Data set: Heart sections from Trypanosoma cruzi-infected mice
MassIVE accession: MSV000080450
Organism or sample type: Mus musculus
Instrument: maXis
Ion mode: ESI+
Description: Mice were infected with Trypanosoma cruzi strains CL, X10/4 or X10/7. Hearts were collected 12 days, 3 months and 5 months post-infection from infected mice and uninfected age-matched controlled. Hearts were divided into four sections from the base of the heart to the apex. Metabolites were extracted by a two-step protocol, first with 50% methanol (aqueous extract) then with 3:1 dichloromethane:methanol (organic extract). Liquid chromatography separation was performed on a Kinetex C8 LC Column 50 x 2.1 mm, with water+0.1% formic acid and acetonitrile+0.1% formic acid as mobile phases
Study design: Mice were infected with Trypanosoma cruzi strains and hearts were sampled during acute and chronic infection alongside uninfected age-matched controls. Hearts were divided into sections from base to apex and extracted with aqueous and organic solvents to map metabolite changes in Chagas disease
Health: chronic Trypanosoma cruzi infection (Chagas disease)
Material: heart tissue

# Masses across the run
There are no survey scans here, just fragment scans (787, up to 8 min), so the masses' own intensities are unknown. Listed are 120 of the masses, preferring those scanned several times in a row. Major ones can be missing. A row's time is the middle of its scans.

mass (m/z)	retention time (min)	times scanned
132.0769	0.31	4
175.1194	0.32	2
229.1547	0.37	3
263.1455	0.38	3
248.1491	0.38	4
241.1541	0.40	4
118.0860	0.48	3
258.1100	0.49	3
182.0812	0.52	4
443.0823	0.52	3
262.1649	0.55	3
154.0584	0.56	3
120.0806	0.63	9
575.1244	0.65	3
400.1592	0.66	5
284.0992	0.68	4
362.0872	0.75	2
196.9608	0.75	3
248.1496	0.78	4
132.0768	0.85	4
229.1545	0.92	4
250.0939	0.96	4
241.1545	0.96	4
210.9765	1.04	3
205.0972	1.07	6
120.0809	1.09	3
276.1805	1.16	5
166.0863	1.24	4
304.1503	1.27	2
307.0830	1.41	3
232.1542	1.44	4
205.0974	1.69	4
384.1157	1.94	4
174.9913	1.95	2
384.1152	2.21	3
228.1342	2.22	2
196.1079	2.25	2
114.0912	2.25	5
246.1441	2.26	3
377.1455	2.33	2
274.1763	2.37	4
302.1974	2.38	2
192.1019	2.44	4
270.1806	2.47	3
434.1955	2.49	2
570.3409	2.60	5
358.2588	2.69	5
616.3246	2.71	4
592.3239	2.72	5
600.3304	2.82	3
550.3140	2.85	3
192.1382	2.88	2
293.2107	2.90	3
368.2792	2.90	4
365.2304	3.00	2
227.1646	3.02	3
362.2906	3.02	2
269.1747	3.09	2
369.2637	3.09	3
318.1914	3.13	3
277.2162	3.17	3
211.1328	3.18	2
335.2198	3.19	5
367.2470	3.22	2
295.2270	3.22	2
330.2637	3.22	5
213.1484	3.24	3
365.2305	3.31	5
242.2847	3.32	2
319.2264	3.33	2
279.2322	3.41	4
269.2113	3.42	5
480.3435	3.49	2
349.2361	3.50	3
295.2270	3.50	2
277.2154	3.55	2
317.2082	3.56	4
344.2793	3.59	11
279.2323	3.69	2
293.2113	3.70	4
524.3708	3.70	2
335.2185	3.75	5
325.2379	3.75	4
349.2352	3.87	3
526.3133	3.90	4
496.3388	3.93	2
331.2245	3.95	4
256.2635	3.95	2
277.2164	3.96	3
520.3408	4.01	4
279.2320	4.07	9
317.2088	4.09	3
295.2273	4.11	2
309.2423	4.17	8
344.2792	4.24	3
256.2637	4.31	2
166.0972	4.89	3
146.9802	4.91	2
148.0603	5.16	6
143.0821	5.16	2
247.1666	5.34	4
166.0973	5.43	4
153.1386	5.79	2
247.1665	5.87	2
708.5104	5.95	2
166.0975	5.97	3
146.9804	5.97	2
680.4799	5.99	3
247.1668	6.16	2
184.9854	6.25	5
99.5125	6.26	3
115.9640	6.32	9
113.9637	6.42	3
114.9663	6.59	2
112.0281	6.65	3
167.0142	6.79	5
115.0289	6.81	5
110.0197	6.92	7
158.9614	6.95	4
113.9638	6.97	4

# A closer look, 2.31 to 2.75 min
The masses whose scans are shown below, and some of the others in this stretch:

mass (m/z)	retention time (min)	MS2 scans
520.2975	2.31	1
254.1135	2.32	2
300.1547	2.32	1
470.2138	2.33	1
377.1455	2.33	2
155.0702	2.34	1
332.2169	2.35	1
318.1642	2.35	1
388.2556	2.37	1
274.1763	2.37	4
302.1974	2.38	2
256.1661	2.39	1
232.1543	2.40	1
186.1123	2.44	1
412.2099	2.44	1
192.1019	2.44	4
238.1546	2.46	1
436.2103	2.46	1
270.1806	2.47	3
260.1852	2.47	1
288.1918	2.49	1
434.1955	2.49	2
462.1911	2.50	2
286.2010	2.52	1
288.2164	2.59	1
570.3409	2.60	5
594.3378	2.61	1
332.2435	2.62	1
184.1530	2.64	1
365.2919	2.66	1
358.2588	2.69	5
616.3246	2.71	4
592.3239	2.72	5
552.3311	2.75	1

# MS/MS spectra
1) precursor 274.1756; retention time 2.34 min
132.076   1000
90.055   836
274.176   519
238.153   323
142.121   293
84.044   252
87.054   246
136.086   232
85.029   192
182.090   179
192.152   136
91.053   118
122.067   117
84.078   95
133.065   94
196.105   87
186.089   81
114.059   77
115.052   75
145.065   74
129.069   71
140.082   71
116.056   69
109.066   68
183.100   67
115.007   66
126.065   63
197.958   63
Ion formula probably C12H24N3O4+. (p = 0.83). Class: Carboxylic acids and derivatives.
Peak assignments:
  274.176: C12H24N3O4+ precursor
  145.065: C10H9O+
  140.082: C6H10N3O+
  133.065: C9H9O+
  132.076: C4H10N3O2+
  129.069: C10H9+
  90.055: C3H8NO2+
  87.054: C3H7N2O+
  85.029: C4H5O2+
  84.044: C4H6NO+

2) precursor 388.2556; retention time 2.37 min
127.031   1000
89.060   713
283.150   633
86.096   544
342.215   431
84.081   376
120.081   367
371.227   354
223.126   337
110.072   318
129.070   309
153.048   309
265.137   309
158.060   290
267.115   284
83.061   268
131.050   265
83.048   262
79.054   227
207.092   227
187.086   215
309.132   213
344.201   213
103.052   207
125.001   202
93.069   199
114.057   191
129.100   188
Neutral losses: C2H6O to 342.215. Fragments with one fitting formula: 129.070 C10H9+, 120.081 C8H10N+, 93.069 C7H9+, 89.060 C4H9O2+, 86.096 C5H12N+, 84.081 C5H10N+, 83.061 C4H7N2+, 79.054 C6H7+. No formula scored well. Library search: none.

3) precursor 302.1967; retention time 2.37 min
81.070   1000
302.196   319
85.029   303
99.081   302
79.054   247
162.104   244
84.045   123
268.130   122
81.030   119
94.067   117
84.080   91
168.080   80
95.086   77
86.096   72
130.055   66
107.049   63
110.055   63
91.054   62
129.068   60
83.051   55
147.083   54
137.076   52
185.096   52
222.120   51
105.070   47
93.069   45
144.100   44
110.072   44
Ion formula probably C15H28NO5+. (p = 0.55).
Peak assignments:
  302.196: C15H28NO5+ precursor
  185.096: C13H13O+
  162.104: C11H14O+•
  107.049: C7H7O+
  105.070: C8H9+
  99.081: C6H11O+
  95.086: C7H11+
  91.054: C7H7+
  86.096: C5H12N+
  85.029: C4H5O2+
  84.080: C5H10N+
  81.070: C6H9+
  79.054: C6H7+

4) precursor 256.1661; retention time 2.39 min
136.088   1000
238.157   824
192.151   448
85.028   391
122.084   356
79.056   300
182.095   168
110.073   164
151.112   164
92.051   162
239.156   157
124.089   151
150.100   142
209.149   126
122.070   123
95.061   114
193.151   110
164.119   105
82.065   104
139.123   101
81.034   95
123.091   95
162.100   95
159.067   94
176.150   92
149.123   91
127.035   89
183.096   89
Ion formula probably C12H22N3O3+. This ion alone may not settle the call. (p = 0.75).
Peak assignments:
  182.095: C10H14O3+•
  164.119: C11H16O+•
  151.112: C10H15O+
  139.123: C8H15N2+
  136.088: C9H12O+•
  123.091: C7H11N2+
  122.084: C7H10N2+•
  95.061: C5H7N2+
  85.028: C4H5O2+
  82.065: C5H8N+
  81.034: C5H5O+

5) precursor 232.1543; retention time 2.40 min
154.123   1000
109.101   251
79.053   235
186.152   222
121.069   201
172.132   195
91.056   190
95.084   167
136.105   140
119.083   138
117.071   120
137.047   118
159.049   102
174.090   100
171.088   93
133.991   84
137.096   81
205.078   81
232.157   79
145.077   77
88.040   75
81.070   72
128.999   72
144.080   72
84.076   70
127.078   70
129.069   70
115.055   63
The ion is C11H22NO4+.

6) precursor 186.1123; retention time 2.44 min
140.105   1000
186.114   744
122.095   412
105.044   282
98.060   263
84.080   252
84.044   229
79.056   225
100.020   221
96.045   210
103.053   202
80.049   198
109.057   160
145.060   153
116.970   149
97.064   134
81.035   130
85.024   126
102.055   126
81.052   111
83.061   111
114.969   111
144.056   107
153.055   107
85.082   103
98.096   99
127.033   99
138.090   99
Neutral losses: CH2O2 + H2O to 122.095. Fragments with one fitting formula: 102.055 C4H8NO2+, 98.096 C6H12N+, 96.045 C5H6NO+, 84.080 C5H10N+, 84.044 C4H6NO+, 80.049 C5H6N+. No formula scored well. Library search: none.

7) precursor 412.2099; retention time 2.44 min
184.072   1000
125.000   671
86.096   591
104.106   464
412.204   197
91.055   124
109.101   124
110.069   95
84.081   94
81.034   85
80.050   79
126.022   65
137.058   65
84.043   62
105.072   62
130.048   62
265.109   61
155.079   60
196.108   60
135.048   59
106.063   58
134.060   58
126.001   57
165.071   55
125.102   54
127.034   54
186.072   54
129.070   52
Tentatively the lipid LPC 9:1;O (C17H34NO8P, [M+H]+). (p = 0.84).
Peak assignments:
  265.109: C14H17O5+
  165.071: C13H9+
  134.060: C8H8NO+
  129.070: C10H9+
  125.000: C2H6O4P+
  109.101: C8H13+
  104.106: C5H14NO+
  91.055: C7H7+
  86.096: C5H12N+
  84.081: C5H10N+
  81.034: C5H5O+
  80.050: C5H6N+

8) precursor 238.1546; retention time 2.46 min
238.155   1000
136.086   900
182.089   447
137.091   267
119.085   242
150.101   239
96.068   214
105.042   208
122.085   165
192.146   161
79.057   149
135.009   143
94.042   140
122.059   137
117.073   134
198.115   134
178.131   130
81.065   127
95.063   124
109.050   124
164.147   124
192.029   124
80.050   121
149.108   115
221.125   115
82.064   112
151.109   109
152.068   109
C12H20N3O2+; most likely C12H19N3O2 as [M+H]+. No structure assigned.

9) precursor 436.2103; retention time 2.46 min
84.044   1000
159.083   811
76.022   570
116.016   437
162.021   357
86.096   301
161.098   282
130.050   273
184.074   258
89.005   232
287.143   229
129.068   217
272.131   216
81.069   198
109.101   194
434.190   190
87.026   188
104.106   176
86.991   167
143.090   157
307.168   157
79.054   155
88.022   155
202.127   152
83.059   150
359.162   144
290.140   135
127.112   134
C18H34N3O7S+; most likely C18H33N3O7S as [M+H]+. No structure assigned. (p = 0.86).
Structure candidates for C18H33N3O7S [M+H]+, most likely first:
  NC(CCC(=O)NC(CSCCCCCCCCO)C(=O)NCC(=O)O)C(=O)O (in silico) 0.06
  CCCCCC(CCO)SCC(NC(=O)CCC(N)C(=O)O)C(=O)NCC(=O)O (in silico) 0.05
  Glutamyl-S-(C8H17O)-cysteinylglycine, CCCCCCCC(O)SCC(NC(=O)CCC(N)C(=O)O)C(=O)NCC(=O)O 0.03
  other 0.86
Peak assignments:
  359.162: C16H27N2O5S+ loss of C2H7NO2
  307.168: C13H27N2O4S+
  290.140: C16H20NO4+
  287.143: C13H23N2O3S+
  272.131: C13H22NO3S+
  202.127: C10H20NOS+
  143.090: C8H15S+
  130.050: C5H8NO3+
  127.112: C8H15O+
  116.016: C4H6NOS+
  109.101: C8H13+
  89.005: C3H5OS+
  88.022: C3H6NS+
  87.026: C4H7S+
  86.991: C3H3OS+
  86.096: C5H12N+
  84.044: C4H6NO+
  79.054: C6H7+
  76.022: C2H6NS+

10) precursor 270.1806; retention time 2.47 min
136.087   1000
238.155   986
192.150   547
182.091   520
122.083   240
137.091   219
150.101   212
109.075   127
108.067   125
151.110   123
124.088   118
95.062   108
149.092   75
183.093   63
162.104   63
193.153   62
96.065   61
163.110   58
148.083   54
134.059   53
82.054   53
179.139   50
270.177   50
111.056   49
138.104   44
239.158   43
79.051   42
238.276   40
C13H24N3O3+; most likely C13H23N3O3 as [M+H]+. No structure assigned. (p = 0.82).
Peak assignments:
  238.155: C12H20N3O2+ loss of CH4O
  192.150: C11H18N3+ loss of C2H6O3
  182.091: C8H12N3O2+ loss of C5H12O
  179.139: C7H19N2O3+ loss of C6H5N
  151.110: C8H13N3+•
  149.092: C5H13N2O3+
  136.087: C7H10N3+
  134.059: C8H8NO+
  122.083: C7H10N2+•
  111.056: C5H7N2O+

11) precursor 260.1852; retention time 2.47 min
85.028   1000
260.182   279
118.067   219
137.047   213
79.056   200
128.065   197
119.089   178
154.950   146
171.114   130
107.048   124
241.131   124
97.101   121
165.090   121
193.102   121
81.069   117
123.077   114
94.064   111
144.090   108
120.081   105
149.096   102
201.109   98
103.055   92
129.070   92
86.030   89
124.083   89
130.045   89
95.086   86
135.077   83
Ion formula probably C13H26NO4+.

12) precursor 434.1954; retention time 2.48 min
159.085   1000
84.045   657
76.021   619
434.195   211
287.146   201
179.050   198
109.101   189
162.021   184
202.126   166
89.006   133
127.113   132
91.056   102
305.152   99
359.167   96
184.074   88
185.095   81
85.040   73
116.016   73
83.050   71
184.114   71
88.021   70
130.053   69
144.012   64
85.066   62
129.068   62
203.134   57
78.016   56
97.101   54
C18H32N3O7S+; most likely C18H31N3O7S as [M+H]+. No structure assigned. (p = 0.93). Class: Carboxylic acids and derivatives.
Structure candidates for C18H31N3O7S [M+H]+, most likely first:
  CCCCCC(=O)CCSCC(NC(=O)CCC(N)C(=O)O)C(=O)NCC(=O)O (in silico) 0.21
  other 0.79
Peak assignments:
  434.195: C18H32N3O7S+ precursor
  305.152: C13H25N2O4S+
  202.126: C10H20NOS+
  185.095: C13H13O+
  144.012: C5H6NO2S+
  116.016: C4H6NOS+
  109.101: C8H13+
  97.101: C7H13+
  89.006: C3H5OS+
  88.021: C3H6NS+
  85.040: C3H5N2O+
  84.045: C4H6NO+
  83.050: C5H7O+
  76.021: C2H6NS+

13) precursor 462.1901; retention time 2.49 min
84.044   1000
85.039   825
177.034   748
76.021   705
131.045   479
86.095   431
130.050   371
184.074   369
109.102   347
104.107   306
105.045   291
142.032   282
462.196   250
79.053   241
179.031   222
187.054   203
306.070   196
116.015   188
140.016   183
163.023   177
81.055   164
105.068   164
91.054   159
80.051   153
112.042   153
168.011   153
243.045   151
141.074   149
Fragments with one fitting formula: 130.050 C5H8NO3+, 109.102 C8H13+, 104.107 C5H14NO+, 91.054 C7H7+, 85.039 C3H5N2O+, 84.044 C4H6NO+. Formula candidates: C19H32N3O8S+, score 0.20. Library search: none.

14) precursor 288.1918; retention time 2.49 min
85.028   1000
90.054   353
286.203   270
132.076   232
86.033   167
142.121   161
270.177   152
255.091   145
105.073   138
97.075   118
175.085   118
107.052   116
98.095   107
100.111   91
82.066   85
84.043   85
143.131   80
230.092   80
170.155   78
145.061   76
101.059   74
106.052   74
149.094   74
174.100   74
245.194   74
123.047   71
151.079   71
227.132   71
Ion formula probably C13H26N3O4+. (p = 0.55).
Peak assignments:
  145.061: C5H9N2O3+
  132.076: C4H10N3O2+
  90.054: C3H8NO2+
  85.028: C4H5O2+
  82.066: C5H8N+

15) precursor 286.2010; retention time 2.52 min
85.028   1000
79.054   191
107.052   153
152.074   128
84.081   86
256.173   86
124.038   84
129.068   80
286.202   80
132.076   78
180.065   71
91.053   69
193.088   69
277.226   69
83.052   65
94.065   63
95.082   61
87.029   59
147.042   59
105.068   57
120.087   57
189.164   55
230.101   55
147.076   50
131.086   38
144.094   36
Ion formula probably C15H28NO4+. (p = 0.90).
Peak assignments:
  286.202: C15H28NO4+ precursor
  189.164: C14H21+
  94.065: C6H8N+
  85.028: C4H5O2+
  84.081: C5H10N+
  79.054: C6H7+

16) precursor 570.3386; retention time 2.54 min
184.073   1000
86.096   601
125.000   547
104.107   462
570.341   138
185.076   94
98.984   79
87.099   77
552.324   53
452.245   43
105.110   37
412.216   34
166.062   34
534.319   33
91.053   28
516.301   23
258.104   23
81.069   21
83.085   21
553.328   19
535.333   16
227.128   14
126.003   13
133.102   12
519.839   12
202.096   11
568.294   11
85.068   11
Fragments with one fitting formula: 104.107 C5H14NO+, 86.096 C5H12N+. No formula scored well. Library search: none.

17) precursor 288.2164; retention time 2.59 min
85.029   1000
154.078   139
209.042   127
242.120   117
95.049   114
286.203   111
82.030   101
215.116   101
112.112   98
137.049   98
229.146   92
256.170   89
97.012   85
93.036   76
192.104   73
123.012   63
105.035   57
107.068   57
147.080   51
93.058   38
The ion is C15H30NO4+. (p = 0.92). Class: Fatty Acyls.
Peak assignments:
  147.080: C10H11O+
  112.112: C7H14N+
  95.049: C6H7O+
  85.029: C4H5O2+

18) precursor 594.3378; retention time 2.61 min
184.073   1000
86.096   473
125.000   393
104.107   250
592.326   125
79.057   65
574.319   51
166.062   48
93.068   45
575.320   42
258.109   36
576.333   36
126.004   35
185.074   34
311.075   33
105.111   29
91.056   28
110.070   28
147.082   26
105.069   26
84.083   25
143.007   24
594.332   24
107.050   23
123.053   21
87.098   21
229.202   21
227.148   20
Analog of LPC 17:1; mass difference +86.0004, +C3H2O3. (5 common, 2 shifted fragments) Formula C28H52NO10P, [M+H]+. The scaffold is a hypothesis.
Peak assignments:
  184.073: C5H15NO4P+
  125.000: C2H6O4P+
  104.107: C5H14NO+
  86.096: C5H12N+

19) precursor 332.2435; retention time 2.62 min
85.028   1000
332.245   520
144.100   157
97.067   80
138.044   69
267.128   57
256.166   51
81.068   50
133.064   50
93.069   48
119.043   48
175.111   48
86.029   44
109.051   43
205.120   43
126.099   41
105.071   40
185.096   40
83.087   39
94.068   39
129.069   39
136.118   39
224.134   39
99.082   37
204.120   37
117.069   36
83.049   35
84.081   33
Ion formula probably C17H34NO5+. (p = 0.58). Class: Fatty Acyls.
Peak assignments:
  332.245: C17H34NO5+ precursor
  133.064: C9H9O+
  93.069: C7H9+
  85.028: C4H5O2+

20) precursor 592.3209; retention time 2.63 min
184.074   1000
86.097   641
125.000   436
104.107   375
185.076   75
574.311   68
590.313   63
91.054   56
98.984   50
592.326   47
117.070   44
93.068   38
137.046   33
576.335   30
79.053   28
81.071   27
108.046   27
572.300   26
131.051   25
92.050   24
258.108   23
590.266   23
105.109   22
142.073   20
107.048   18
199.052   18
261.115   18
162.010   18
Tentatively 2-(prostaglandin H2)-glycero-3-phosphocholine, CCCCCC(O)C=CC1C2CC(OO2)C1CC=CCCCC(=O)OC(CO)COP(=O)([O-])OCC[N+](C)(C)C or a related isomer (C28H50NO10P, [M+H]+). (p = 0.51). Class: Fatty Acyls.
Structure candidates for C28H50NO10P [M+H]+, most likely first:
  2-(prostaglandin H2)-glycero-3-phosphocholine, CCCCCC(O)C=CC1C2CC(OO2)C1CC=CCCCC(=O)OC(CO)COP(=O)([O-])OCC[N+](C)(C)C 0.16
  2-(prostaglandin E2)-glycero-3-phosphocholine, CCCCCC(O)C=CC1C(O)CC(=O)C1CC=CCCCC(=O)OC(CO)COP(=O)([O-])OCC[N+](C)(C)C 0.12
  other 0.72
Peak assignments:
  592.326: C28H51NO10P+ precursor
  574.311: C28H49NO9P+ loss of H2O
  184.074: C5H15NO4P+
  125.000: C2H6O4P+
  117.070: C9H9+
  104.107: C5H14NO+
  98.984: H4O4P+
  91.054: C7H7+
  86.097: C5H12N+

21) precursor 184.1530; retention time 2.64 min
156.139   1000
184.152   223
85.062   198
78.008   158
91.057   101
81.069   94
Reads as inorganic or metal-containing ion. This scan alone may not settle the call. (p = 0.77)

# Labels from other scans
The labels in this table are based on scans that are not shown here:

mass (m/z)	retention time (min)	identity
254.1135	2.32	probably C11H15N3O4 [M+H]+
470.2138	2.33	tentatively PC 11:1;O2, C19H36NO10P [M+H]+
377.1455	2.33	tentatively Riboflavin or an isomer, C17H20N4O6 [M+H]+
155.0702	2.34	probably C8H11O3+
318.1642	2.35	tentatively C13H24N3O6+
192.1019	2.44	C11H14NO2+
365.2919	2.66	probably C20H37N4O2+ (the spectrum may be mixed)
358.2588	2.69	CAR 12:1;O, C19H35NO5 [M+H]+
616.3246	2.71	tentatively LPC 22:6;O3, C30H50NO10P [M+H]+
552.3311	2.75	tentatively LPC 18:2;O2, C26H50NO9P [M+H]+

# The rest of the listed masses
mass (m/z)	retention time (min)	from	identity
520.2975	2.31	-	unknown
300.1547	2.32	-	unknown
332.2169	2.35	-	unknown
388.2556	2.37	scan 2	unknown
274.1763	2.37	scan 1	tentatively C12H24N3O4+
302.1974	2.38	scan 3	tentatively C15H28NO5+
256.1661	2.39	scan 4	tentatively C12H22N3O3+
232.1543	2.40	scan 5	probably C11H22NO4+
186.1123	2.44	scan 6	unknown
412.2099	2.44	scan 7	tentatively LPC 9:1;O, C17H34NO8P [M+H]+
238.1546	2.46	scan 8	probably C12H19N3O2 [M+H]+
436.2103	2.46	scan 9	probably C18H33N3O7S [M+H]+
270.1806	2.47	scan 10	probably C13H23N3O3 [M+H]+
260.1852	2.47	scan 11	tentatively C13H26NO4+
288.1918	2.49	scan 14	tentatively C13H26N3O4+
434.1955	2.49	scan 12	probably C18H31N3O7S [M+H]+
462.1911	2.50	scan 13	unknown
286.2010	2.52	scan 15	tentatively C15H28NO4+
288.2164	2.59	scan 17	C15H30NO4+
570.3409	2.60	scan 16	unknown
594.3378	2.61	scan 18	probably C28H52NO10P [M+H]+
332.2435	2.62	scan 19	tentatively C17H34NO5+
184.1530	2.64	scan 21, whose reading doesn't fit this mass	unknown
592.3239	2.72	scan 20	tentatively 2-(prostaglandin H2)-glycero-3-phosphocholine or an isomer, C28H50NO10P [M+H]+